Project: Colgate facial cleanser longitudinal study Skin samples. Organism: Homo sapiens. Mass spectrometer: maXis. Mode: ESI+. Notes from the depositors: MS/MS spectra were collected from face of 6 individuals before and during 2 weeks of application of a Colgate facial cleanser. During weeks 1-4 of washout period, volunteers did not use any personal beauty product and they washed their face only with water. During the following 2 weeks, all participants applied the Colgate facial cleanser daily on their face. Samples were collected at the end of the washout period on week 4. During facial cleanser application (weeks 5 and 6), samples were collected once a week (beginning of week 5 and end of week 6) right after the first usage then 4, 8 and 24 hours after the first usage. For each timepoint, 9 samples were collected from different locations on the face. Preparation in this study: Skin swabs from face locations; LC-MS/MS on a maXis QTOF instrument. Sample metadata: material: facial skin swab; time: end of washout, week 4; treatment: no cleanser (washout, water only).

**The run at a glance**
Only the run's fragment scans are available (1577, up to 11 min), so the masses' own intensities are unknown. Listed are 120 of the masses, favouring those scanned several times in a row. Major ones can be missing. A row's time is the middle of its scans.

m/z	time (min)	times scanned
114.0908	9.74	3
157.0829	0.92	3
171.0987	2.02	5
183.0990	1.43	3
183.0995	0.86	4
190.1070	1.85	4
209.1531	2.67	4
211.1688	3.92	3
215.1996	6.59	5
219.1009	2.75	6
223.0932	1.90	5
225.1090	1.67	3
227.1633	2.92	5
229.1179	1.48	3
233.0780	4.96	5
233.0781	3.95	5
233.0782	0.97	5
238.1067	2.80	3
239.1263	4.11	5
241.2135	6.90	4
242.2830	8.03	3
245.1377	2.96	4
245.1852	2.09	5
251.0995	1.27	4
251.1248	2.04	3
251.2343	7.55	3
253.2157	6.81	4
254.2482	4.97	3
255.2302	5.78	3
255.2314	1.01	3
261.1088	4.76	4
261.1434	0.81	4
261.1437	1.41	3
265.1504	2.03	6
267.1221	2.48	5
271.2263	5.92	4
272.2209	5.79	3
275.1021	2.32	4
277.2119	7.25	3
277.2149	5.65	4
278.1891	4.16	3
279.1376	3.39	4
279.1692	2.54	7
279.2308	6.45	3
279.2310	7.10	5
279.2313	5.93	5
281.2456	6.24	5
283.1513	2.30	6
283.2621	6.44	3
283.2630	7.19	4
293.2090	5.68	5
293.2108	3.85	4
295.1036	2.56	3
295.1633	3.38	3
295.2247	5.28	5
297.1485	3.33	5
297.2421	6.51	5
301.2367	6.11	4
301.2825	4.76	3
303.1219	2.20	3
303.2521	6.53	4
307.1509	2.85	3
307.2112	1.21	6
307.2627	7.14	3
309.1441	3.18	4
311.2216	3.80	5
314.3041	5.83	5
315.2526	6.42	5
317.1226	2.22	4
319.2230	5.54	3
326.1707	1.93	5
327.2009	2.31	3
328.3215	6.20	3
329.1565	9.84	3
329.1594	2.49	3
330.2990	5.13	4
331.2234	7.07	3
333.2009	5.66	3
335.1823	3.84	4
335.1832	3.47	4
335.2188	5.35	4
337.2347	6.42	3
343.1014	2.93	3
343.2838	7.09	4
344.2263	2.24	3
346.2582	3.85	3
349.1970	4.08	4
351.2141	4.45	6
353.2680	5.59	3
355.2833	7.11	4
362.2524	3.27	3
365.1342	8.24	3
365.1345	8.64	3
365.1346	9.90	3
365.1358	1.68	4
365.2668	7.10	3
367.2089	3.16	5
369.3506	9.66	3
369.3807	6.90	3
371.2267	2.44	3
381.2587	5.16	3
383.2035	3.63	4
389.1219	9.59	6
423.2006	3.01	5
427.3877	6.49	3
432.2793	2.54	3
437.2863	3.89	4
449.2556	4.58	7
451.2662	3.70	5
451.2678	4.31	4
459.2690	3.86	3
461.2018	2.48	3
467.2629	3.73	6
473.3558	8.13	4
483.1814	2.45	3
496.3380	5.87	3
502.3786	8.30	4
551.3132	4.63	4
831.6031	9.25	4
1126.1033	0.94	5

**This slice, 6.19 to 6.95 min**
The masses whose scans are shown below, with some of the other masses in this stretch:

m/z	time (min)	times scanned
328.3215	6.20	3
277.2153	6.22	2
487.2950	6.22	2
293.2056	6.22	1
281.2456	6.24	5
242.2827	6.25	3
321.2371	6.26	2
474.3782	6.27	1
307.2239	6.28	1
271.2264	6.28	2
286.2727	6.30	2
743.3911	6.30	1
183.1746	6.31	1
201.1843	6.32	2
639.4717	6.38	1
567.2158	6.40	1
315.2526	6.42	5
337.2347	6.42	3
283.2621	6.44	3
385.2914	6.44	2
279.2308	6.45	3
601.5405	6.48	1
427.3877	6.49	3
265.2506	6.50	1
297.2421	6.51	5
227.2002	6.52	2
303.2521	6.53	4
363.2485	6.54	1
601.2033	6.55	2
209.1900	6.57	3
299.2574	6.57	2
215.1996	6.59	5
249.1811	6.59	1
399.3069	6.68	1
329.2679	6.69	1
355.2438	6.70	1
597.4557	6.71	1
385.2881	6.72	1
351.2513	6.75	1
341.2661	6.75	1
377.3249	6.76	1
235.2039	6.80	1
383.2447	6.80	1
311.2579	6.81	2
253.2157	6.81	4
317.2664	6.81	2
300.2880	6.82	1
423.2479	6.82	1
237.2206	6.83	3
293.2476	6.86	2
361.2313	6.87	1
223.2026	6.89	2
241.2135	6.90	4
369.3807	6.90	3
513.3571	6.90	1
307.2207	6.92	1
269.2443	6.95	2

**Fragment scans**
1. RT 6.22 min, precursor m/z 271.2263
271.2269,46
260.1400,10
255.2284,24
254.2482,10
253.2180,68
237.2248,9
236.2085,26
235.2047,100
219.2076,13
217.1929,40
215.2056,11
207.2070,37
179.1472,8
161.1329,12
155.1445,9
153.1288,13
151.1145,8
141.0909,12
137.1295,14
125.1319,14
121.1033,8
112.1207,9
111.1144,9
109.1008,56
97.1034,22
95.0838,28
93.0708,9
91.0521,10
Composition C16H31O3+; not identified further.
Assigned peaks: m/z 93.0708 C7H9+ | m/z 95.0838 C7H11+ | m/z 109.1008 C8H13+ | m/z 125.1319 C9H17+ | m/z 141.0909 C8H13O2+ | m/z 217.1929 C16H25+ loss of 3 H2O | m/z 235.2047 C16H27O+ loss of 2 H2O | m/z 271.2269 C16H31O3+ (precursor)

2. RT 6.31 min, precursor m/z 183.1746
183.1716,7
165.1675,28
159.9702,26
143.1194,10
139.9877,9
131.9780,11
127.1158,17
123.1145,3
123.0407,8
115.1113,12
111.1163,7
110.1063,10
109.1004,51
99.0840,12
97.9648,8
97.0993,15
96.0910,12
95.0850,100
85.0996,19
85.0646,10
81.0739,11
Ion C12H23O+, likely [M+H]+ of C12H22O; structure open.
Assigned peaks: m/z 85.0646 C5H9O+ loss of C7H14 | m/z 85.0996 C6H13+ loss of C6H10O | m/z 95.0850 C7H11+ loss of C5H12O | m/z 109.1004 C8H13+ loss of C4H10O | m/z 111.1163 C8H15+ loss of C4H8O | m/z 115.1113 C7H15O+ loss of C5H8 | m/z 183.1716 C12H23O+ (precursor)
Structure candidates for C12H22O [M+H]+, most likely first: Geosmin, CC1CCCC2(C)CCCCC12O (38%) | 4a,8a-dimethyl-1,2,3,4,5,6,7,8-octahydronaphthalen-2-ol, CC12CCCCC1(C)CC(O)CC2 (6%) | not listed (56%)

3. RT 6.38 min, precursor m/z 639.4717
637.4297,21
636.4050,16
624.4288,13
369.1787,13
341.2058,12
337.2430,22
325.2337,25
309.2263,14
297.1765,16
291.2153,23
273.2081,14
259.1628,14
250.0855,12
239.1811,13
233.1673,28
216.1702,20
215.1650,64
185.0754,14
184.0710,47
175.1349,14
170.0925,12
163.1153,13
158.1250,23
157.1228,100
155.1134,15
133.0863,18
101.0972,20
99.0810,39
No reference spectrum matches. No confident formula. By mass alone: 157.1228 C9H17O2+, 99.0810 C6H11O+.

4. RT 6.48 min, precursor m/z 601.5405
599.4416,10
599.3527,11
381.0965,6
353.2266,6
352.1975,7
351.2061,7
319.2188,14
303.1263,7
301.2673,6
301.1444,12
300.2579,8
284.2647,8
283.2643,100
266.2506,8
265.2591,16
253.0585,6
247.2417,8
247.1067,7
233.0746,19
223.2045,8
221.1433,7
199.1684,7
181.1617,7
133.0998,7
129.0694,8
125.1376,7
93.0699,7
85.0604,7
Tentative composition C36H73O6+.
Assigned peaks: m/z 93.0699 C7H9+ | m/z 129.0694 C10H9+ | m/z 133.0998 C10H13+ | m/z 199.1684 C12H23O2+ | m/z 223.2045 C15H27O+ | m/z 247.2417 C18H31+ | m/z 283.2643 C18H35O2+

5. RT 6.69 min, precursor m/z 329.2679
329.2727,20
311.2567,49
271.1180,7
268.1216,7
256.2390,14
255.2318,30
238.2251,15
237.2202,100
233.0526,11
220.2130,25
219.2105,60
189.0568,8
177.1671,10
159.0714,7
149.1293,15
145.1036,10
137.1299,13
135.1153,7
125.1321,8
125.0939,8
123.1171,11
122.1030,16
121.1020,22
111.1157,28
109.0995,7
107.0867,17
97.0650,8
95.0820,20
Likely the lipid MG 16:1 (C19H36O4, [M+H]+).
Assigned peaks: m/z 97.0650 C6H9O+ | m/z 109.0995 C8H13+ | m/z 111.1157 C8H15+ | m/z 121.1020 C9H13+ | m/z 123.1171 C9H15+ | m/z 125.1321 C9H17+ | m/z 135.1153 C10H15+ | m/z 219.2105 C16H27+ | m/z 237.2202 C16H29O+ loss of C3H8O3 | m/z 255.2318 C16H31O2+ loss of C3H6O2 | m/z 311.2567 C19H35O3+ loss of H2O

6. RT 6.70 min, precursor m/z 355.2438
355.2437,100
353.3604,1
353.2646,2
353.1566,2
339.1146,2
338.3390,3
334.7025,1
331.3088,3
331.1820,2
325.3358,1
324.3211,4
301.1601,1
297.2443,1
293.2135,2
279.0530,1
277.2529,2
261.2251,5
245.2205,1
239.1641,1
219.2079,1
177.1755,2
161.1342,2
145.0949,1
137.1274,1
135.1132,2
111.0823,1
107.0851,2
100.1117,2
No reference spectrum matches. No confident formula. By mass alone: 107.0851 C8H11+, 100.1117 C6H14N+.

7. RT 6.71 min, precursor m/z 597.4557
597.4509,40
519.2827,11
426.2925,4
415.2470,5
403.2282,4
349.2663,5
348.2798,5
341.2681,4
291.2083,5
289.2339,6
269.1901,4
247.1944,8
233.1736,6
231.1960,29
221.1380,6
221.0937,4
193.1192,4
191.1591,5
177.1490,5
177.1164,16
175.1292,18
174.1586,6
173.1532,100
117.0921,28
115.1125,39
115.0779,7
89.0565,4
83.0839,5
Ion C31H65O10+, likely [M+H]+ of C31H64O10; structure open.
Assigned peaks: m/z 83.0839 C6H11+ | m/z 115.1125 C7H15O+ | m/z 173.1532 C10H21O2+ | m/z 177.1490 C9H21O3+ | m/z 221.1380 C10H21O5+ | m/z 231.1960 C13H27O3+ | m/z 233.1736 C12H25O4+ | m/z 269.1901 C19H25O+ | m/z 289.2339 C16H33O4+ | m/z 291.2083 C22H27+ | m/z 597.4509 C31H65O10+ (precursor)
Structure candidates for C31H64O10 [M+H]+, most likely first: CCCCOC(C)COC(C)COC(C)COC(C)COC(C)COC(C)COC(C)COC(C)COC(C)CO (16%) | CCCCOCC(C)OCC(C)OCC(C)OCC(C)OCC(C)OCC(C)OCC(C)OCC(C)OCC(C)O (15%) | not listed (69%)

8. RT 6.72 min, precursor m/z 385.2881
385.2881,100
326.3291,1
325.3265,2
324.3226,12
Composition C20H42NaO5+; not identified further. This ion alone may not settle the call.

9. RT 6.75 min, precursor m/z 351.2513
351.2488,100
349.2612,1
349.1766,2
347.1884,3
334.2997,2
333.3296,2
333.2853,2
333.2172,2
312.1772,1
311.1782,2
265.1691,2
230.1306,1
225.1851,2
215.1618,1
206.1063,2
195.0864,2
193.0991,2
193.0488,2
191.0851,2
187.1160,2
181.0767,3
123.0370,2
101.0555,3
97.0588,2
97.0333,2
Comes out with scan 5, and together they fit one molecule, C19H36O4, as [M+H]+ there and [M+Na]+ here. That would make the ion C19H36NaO4+.

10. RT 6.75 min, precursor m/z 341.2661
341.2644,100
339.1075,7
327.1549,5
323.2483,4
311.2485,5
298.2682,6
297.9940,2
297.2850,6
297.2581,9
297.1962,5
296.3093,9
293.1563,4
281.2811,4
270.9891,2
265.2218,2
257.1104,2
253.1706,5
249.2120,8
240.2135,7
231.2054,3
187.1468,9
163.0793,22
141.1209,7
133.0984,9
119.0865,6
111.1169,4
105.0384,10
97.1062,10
Tentative composition C20H37O4+. A better scan would help confirm this.

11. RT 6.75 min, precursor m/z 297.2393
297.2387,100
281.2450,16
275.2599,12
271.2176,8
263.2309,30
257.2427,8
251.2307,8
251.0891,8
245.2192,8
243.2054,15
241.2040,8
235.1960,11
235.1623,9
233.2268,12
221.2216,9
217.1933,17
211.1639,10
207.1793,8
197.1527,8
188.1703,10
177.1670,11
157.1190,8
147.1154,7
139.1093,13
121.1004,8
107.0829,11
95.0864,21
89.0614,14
Composition C18H33O3+; not identified further. A better scan would help confirm this.

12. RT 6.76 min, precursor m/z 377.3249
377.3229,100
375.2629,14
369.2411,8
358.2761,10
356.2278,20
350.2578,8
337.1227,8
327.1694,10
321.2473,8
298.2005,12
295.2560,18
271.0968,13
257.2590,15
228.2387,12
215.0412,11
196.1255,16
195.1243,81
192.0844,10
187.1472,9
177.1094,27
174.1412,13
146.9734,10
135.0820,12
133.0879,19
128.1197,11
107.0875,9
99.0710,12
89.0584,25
Composition C21H45O5+; not identified further. A better scan would help confirm this.

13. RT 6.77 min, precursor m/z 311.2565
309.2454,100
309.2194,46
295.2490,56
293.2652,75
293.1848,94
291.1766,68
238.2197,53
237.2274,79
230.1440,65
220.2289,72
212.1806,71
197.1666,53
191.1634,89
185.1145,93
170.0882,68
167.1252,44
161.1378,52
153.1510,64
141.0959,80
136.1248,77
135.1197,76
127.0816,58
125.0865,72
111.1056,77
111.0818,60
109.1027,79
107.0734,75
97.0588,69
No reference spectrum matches. No confident formula.

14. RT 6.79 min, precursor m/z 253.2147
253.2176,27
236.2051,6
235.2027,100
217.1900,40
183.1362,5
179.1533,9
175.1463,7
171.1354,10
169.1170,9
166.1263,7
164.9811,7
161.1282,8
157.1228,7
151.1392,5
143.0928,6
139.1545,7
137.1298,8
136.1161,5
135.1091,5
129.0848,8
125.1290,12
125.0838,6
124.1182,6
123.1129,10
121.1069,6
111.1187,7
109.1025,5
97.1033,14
Ion C16H29O2+, likely [M+H]+ of C16H28O2; structure open.

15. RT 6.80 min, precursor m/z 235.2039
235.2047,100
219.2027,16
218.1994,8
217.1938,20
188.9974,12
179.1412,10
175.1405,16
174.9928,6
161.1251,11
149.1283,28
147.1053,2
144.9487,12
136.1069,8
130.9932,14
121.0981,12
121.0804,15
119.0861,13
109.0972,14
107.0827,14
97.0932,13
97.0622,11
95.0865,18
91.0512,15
Composition C16H27O+; not identified further. A better scan would help confirm this. Some main peaks are unassigned, so the spectrum may be mixed.

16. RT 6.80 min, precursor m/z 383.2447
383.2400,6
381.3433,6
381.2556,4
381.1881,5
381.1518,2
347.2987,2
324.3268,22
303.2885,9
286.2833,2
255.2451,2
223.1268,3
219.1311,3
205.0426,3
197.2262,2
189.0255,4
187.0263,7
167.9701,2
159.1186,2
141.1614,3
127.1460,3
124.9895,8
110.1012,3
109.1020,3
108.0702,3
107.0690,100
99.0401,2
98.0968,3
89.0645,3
[M+H]+ of C18H38O6S; a weak lead is 2-(2-tetradecoxyethoxy)ethyl hydrogen sulfate, CCCCCCCCCCCCCCOCCOCCOS(=O)(=O)O or something close to it.
Assigned peaks: m/z 107.0690 C4H11O3+ | m/z 124.9895 C2H5O4S+ | m/z 187.0263 C4H11O6S+ | m/z 303.2885 C18H39O3+ loss of SO3

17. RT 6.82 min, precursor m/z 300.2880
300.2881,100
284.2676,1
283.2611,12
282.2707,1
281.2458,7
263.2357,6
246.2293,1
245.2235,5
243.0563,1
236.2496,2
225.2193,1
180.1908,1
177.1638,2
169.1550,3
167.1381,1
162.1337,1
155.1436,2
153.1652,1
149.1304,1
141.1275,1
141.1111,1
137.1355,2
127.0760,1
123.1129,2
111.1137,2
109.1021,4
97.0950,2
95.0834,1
Composition C18H38NO2+; not identified further.

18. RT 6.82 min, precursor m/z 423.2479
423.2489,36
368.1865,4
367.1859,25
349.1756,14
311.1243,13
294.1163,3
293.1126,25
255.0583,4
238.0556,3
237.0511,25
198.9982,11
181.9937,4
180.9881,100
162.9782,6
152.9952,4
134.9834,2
Likely dibutyl 2-dibutoxyphosphorylbutanedioate, CCCCOC(=O)CC(C(=O)OCCCC)P(=O)(OCCCC)OCCCC (C20H39O7P, [M+H]+).
Assigned peaks: m/z 162.9782 C4H4O5P+ | m/z 180.9881 C4H6O6P+ | m/z 198.9982 C4H8O7P+ | m/z 237.0511 C8H14O6P+ | m/z 293.1126 C12H22O6P+ | m/z 311.1243 C12H24O7P+ | m/z 349.1756 C16H30O6P+ loss of C4H10O | m/z 367.1859 C16H32O7P+ loss of C4H8 | m/z 423.2489 C20H40O7P+ (precursor)
Structure candidates for C20H39O7P [M+H]+, most likely first: dibutyl 2-dibutoxyphosphorylbutanedioate, CCCCOC(=O)CC(C(=O)OCCCC)P(=O)(OCCCC)OCCCC (76%) | not listed (24%)

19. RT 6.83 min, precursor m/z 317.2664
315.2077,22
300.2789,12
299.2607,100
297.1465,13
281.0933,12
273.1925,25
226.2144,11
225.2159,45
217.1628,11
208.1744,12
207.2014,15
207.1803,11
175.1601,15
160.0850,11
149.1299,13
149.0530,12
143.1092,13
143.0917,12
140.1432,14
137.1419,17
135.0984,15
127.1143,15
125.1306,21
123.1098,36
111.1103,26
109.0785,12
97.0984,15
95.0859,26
Tentative composition C18H37O4+. Some main peaks are unassigned, so the spectrum may be mixed.

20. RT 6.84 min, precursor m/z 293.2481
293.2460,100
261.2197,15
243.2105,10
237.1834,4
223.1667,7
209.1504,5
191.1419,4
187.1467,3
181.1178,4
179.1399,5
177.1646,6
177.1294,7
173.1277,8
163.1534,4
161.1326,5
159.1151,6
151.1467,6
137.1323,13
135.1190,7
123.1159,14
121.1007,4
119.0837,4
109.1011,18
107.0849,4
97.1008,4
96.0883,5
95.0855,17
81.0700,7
A weak lead: FA 18:3 methyl ester, C19H32O2, [M+H]+.
Assigned peaks: m/z 81.0700 C6H9+ | m/z 95.0855 C7H11+ | m/z 97.1008 C7H13+ | m/z 107.0849 C8H11+ | m/z 109.1011 C8H13+ | m/z 121.1007 C9H13+ | m/z 123.1159 C9H15+ | m/z 137.1323 C10H17+ | m/z 151.1467 C11H19+ | m/z 159.1151 C12H15+ | m/z 161.1326 C12H17+ | m/z 191.1419 C13H19O+ | m/z 223.1667 C14H23O2+ loss of C5H10 | m/z 237.1834 C15H25O2+ loss of C4H8 | m/z 243.2105 C18H27+ | m/z 261.2197 C18H29O+ loss of CH4O | m/z 293.2460 C19H33O2+ (precursor)

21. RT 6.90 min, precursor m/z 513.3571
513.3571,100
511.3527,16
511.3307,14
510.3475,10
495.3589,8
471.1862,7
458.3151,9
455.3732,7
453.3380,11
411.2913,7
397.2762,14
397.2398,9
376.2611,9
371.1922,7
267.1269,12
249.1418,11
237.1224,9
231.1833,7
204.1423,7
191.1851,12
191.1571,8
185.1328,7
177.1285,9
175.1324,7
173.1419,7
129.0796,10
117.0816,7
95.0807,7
Tentative composition C30H50NaO5+. A better scan would help confirm this.

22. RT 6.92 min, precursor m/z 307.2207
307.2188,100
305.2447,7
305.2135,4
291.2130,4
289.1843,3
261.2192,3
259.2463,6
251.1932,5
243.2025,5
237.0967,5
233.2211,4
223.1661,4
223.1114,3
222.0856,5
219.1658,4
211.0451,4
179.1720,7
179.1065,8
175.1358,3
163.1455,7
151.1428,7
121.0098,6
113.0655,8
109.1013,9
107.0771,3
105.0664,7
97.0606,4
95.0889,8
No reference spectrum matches. No confident formula. Mass differences fit CH2O2 + H2O to 243.2025, C2H2O3 to 233.2211. By mass alone: 109.1013 C8H13+.

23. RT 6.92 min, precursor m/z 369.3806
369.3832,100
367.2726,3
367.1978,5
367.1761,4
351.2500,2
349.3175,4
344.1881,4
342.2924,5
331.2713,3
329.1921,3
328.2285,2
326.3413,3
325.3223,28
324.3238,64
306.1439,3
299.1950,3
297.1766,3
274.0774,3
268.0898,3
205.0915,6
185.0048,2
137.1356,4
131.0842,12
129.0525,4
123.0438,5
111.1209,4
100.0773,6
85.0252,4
[M+H]+ of C23H48N2O; probably Stearamidopropyl dimethylamine, CCCCCCCCCCCCCCCCCC(=O)NCCCN(C)C or a near isomer. A better scan would help confirm this.
Assigned peaks: m/z 324.3238 C21H42NO+ loss of C2H7N | m/z 325.3223 C20H41N2O+ loss of C3H8 | m/z 326.3413 C21H44NO+ loss of C2H5N | m/z 369.3832 C23H49N2O+ (precursor)

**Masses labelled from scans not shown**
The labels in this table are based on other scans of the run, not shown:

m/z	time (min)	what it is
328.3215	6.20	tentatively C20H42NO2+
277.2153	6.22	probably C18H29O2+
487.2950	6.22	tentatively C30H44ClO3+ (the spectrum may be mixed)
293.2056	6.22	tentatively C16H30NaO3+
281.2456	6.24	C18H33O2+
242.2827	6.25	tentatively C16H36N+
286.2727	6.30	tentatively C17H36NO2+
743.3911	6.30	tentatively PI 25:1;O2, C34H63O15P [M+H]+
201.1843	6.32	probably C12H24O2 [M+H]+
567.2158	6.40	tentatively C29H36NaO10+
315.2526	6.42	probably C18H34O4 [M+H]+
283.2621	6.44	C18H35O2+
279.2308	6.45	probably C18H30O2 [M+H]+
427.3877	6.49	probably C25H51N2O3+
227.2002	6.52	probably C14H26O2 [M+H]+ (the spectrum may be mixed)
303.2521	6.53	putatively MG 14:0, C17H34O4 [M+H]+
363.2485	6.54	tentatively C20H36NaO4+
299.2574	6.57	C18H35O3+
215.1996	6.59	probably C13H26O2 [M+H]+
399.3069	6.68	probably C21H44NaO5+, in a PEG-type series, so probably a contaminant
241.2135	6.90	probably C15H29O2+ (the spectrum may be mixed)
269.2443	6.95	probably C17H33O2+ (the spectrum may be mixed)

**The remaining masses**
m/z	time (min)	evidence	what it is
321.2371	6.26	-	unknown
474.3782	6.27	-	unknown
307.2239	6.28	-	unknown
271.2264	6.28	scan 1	C16H31O3+
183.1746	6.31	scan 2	probably C12H22O [M+H]+
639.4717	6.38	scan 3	unknown
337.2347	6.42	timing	probably [M+Na]+ of the molecule that gives 315.2526 (C18H34O4)
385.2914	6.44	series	likely an ethoxylated polymer, one of a series with steps of C2H4O
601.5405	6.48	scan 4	tentatively C36H73O6+
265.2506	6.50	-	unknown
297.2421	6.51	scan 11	probably C18H33O3+, in a PEG-type series, so probably a contaminant
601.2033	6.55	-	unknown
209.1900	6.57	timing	probably [M+H-H2O]+ of the molecule that gives 227.2002 (C14H26O2)
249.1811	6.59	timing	probably [M+Na]+ of the molecule that gives 227.2002 (C14H26O2)
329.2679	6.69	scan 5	likely MG 16:1, C19H36O4 [M+H]+
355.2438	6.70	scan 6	unknown
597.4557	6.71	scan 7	probably C31H64O10 [M+H]+
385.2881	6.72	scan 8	probably C20H42NaO5+
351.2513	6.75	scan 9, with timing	probably [M+Na]+ of the molecule that gives 329.2679 (likely MG 16:1)
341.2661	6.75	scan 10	tentatively C20H37O4+, in a PEG-type series, so probably a contaminant
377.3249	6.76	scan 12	probably C21H45O5+
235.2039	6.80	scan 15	probably C16H27O+ (the spectrum may be mixed)
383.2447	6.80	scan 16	tentatively 2-(2-tetradecoxyethoxy)ethyl hydrogen sulfate or an isomer, C18H38O6S [M+H]+, usually a lab contaminant
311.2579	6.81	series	likely an ethoxylated polymer, one of a series with steps of C2H4O
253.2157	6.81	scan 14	probably C16H28O2 [M+H]+, in a PEG-type series, so probably a contaminant
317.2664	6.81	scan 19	tentatively C18H37O4+ (the spectrum may be mixed)
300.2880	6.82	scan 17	probably C18H38NO2+
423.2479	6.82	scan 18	likely dibutyl 2-dibutoxyphosphorylbutanedioate, C20H39O7P [M+H]+, usually a lab contaminant
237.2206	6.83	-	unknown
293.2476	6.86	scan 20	tentatively FA 18:3 methyl ester, C19H32O2 [M+H]+
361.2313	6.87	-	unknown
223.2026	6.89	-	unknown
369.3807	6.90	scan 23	likely Stearamidopropyl dimethylamine or an isomer, C23H48N2O [M+H]+, usually a lab contaminant
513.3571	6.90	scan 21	tentatively C30H50NaO5+
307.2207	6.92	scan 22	unknown

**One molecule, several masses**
- At 6.42 min, 2 masses probably come from one molecule, C18H34O4: 315.2526 [M+H]+ and 337.2347 [M+Na]+.
- At 6.52 min, 3 masses probably come from one molecule, C14H26O2: 227.2002 [M+H]+, 249.1811 [M+Na]+ and 209.1900 [M+H-H2O]+.
- At 6.69 min, 2 masses probably come from one molecule, likely MG 16:1 (C19H36O4): 329.2679 [M+H]+ and 351.2513 [M+Na]+.